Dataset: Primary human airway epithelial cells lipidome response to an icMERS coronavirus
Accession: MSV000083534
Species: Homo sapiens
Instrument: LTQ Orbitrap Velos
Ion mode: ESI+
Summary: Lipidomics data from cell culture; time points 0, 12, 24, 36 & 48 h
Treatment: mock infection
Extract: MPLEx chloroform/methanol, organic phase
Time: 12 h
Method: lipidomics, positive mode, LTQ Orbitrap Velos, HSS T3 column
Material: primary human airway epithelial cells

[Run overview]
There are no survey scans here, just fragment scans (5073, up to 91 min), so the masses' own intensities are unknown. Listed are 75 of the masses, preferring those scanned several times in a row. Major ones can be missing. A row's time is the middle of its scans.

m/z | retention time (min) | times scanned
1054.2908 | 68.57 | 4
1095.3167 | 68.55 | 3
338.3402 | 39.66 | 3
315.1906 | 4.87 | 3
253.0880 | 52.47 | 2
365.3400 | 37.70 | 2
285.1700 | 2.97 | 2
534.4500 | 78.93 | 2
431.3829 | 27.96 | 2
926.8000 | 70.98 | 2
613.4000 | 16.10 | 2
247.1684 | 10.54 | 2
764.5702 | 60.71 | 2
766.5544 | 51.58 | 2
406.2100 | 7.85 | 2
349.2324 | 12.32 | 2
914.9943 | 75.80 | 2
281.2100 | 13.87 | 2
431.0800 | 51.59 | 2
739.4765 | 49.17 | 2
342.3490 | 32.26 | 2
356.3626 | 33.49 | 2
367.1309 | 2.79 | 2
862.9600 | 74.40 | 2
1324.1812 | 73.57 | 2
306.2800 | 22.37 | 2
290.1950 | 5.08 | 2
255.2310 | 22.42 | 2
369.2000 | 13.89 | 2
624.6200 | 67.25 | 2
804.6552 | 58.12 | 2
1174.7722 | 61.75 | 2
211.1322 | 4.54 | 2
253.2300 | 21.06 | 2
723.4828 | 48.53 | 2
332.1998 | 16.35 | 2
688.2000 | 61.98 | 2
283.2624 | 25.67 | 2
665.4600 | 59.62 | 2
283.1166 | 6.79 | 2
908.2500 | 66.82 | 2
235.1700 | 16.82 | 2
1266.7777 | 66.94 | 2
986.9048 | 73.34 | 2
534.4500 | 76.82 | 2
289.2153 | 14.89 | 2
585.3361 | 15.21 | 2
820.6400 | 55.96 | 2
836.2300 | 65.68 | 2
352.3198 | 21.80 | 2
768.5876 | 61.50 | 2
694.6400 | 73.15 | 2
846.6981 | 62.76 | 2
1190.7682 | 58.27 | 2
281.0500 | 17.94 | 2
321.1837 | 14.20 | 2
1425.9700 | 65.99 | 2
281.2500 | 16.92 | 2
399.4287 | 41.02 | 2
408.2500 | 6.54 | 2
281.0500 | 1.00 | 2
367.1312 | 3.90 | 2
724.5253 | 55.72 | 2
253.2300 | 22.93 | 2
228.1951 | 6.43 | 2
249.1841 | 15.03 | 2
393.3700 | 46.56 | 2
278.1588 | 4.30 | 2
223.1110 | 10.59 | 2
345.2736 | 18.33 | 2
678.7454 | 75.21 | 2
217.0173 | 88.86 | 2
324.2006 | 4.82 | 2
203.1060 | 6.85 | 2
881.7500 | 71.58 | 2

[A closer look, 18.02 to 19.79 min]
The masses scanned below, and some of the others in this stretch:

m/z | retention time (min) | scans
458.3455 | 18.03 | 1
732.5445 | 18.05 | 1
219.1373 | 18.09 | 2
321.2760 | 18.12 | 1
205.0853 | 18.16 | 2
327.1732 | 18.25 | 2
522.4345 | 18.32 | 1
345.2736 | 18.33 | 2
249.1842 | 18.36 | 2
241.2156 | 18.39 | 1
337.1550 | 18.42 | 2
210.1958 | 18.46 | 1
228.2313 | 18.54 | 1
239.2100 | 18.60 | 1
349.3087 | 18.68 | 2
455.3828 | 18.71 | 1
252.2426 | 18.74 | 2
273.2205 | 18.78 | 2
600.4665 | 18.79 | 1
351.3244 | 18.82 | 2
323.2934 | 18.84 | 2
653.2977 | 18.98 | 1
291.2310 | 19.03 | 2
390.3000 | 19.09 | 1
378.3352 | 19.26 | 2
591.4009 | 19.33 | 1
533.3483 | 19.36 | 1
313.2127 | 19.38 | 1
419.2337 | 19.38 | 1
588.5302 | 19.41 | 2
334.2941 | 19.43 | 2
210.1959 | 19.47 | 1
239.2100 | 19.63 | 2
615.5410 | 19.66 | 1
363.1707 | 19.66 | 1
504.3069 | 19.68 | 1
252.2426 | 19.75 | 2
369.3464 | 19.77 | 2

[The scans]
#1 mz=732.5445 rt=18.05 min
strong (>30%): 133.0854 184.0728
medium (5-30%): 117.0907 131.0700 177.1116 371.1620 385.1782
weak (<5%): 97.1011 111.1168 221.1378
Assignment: Low-mass fragments fit 131.0700 C6H11O3+, 117.0907 C6H13O2+.

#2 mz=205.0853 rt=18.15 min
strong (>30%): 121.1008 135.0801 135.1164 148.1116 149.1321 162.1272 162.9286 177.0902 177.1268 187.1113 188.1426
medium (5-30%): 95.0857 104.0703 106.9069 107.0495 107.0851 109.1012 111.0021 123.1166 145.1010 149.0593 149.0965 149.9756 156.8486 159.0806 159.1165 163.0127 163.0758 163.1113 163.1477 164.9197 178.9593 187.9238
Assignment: Ion formula C12H13O3+; adduct and structure open.

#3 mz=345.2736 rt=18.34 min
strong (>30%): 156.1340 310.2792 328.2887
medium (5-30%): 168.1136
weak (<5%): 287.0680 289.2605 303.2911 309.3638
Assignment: Best ion formula, uncertain: C18H37N2O4+. Another ion of the same compound would help confirm this. Much of the strong signal is not assigned to this ion.

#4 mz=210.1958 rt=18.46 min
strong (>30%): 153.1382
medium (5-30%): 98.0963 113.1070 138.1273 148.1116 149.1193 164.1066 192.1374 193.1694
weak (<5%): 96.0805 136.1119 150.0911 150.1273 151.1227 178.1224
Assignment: Ion C12H24N3+, likely [M+H]+ of C12H23N3; structure open.
Annotated peaks:
193.1694 = C12H21N2+
153.1382 = C9H17N2+
151.1227 = C9H15N2+
150.1273 = C10H16N+
138.1273 = C9H16N+
113.1070 = C6H13N2+
98.0963 = C6H12N+

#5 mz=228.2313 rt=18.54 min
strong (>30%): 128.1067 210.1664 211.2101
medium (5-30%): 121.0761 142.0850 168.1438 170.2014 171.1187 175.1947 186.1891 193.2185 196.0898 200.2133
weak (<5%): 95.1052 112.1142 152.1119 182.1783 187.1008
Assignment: Best ion formula, uncertain: C14H30NO+. Much of the strong signal is not assigned to this ion.

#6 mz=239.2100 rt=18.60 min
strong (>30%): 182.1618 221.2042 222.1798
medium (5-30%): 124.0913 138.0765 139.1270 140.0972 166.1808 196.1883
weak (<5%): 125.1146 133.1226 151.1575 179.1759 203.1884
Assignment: Best ion formula, uncertain: C14H27N2O+. This scan alone may not settle the call. Much of the strong signal is not assigned to this ion.

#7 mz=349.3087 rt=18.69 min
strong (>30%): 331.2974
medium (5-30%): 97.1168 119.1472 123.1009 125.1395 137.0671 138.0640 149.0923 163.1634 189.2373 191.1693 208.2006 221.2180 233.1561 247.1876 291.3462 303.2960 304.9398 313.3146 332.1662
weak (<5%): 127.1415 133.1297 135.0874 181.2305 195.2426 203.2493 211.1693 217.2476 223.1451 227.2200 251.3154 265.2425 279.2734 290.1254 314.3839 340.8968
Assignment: Best ion formula, uncertain: C23H41O2+. Much of the strong signal is not assigned to this ion.

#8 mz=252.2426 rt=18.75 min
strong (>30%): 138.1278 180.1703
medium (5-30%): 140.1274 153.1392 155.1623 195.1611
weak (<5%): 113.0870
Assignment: Ion formula C15H30N3+; adduct and structure open. This scan alone may not settle the call. Much of the strong signal is not assigned to this ion.

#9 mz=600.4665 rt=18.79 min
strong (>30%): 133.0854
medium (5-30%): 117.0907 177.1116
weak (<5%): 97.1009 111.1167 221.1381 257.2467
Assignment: [M+NH4]+ of C30H62O10; probably Polidocanol, CCCCCCCCCCCCOCCOCCOCCOCCOCCOCCOCCOCCOCCO or a near isomer. Class: Organooxygen compounds.
Annotated peaks:
257.2467 = C16H33O2+
177.1116 = C8H17O4+
133.0854 = C6H13O3+
117.0907 = C6H13O2+
97.1009 = C7H13+

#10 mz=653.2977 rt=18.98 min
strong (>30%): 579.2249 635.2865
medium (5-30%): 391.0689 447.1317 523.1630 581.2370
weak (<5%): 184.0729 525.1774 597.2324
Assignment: Tentative formulas, best first: C40H42N2NaO5+, score 0.70. If right, neutral C40H42N2O5, [M+Na]+. Under C40H42N2NaO5+: peaks explained: 635.2865 C40H40N2NaO4+, 597.2324 C36H34N2NaO5+, 581.2370 C36H34N2NaO4+, 579.2249 C36H32N2NaO4+, 523.1630 C32H24N2NaO4+. Neutral losses: H2O to 635.2865.

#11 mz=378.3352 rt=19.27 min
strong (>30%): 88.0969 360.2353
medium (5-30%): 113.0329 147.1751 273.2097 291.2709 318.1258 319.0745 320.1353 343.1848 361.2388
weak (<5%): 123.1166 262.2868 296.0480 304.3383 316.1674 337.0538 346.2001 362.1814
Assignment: Best ion formula, uncertain: C24H44NO2+. This scan alone may not settle the call. Much of the strong signal is not assigned to this ion.

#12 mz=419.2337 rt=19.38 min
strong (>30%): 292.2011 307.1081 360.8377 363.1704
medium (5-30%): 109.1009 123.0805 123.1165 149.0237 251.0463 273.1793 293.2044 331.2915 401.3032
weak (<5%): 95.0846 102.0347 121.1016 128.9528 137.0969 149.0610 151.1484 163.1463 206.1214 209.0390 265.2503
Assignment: Ion C24H36O4P+, likely [M+H]+ of C24H35O4P; structure open.
Annotated peaks:
363.1704 = C20H28O4P+
307.1081 = C16H20O4P+
251.0463 = C12H12O4P+
123.1165 = C9H15+
123.0805 = C8H11O+
121.1016 = C9H13+
109.1009 = C8H13+
95.0846 = C7H11+

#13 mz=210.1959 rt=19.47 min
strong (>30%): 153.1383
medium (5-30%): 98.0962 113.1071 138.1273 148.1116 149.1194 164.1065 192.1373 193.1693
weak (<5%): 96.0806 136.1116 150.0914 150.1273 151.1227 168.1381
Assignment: Ion C12H24N3+, likely [M+H]+ of C12H23N3; structure open.
Annotated peaks:
193.1693 = C12H21N2+
153.1383 = C9H17N2+
151.1227 = C9H15N2+
150.1273 = C10H16N+
138.1273 = C9H16N+
113.1071 = C6H13N2+
98.0962 = C6H12N+

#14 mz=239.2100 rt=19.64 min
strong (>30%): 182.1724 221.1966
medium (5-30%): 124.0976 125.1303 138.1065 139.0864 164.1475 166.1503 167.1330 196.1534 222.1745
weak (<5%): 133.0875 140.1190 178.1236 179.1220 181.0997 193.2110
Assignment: Ion formula C14H27N2O+; adduct and structure open. This scan alone may not settle the call.

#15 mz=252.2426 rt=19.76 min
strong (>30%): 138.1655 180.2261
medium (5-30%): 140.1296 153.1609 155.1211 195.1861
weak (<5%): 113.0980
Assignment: Ion formula C15H30N3+; adduct and structure open. This scan alone may not settle the call. Much of the strong signal is not assigned to this ion.

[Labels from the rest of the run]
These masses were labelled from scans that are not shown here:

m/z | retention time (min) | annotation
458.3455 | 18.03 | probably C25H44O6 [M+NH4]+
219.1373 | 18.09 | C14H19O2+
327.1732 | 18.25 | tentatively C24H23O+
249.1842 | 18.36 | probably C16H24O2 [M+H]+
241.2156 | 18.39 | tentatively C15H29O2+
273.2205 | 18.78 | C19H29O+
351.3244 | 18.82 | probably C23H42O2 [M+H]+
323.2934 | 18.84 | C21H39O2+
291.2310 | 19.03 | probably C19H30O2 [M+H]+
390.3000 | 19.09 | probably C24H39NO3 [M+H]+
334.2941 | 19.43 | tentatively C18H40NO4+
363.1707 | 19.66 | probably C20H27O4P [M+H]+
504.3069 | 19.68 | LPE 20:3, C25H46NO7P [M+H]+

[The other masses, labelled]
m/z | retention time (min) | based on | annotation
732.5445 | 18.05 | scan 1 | unknown
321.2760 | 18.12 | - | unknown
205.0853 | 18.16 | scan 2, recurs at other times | probably C12H13O3+ (perhaps background, or a peak's tail)
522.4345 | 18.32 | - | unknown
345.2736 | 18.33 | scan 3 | tentatively C18H37N2O4+ (the spectrum may be mixed)
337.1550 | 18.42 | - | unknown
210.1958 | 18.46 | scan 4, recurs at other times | probably C12H23N3 [M+H]+ (perhaps background, or a peak's tail)
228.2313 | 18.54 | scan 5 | tentatively C14H30NO+ (the spectrum may be mixed)
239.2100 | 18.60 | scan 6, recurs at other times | tentatively C14H27N2O+ (the spectrum may be mixed) (perhaps background, or a peak's tail)
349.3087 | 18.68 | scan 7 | tentatively C23H41O2+ (the spectrum may be mixed)
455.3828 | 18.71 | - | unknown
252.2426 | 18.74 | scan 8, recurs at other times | probably C15H30N3+ (the spectrum may be mixed) (perhaps background, or a peak's tail)
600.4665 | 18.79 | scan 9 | likely Polidocanol or an isomer, C30H62O10 [M+NH4]+, usually a lab contaminant
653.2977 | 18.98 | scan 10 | unknown
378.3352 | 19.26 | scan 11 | tentatively C24H44NO2+ (the spectrum may be mixed)
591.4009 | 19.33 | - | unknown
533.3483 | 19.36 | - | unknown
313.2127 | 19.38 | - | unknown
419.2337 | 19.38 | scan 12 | probably C24H35O4P [M+H]+
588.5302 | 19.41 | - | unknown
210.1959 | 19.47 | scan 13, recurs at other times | probably C12H23N3 [M+H]+ (perhaps background, or a peak's tail)
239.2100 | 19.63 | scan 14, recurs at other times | probably C14H27N2O+ (perhaps background, or a peak's tail)
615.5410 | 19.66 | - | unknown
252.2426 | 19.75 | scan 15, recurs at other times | probably C15H30N3+ (the spectrum may be mixed) (perhaps background, or a peak's tail)
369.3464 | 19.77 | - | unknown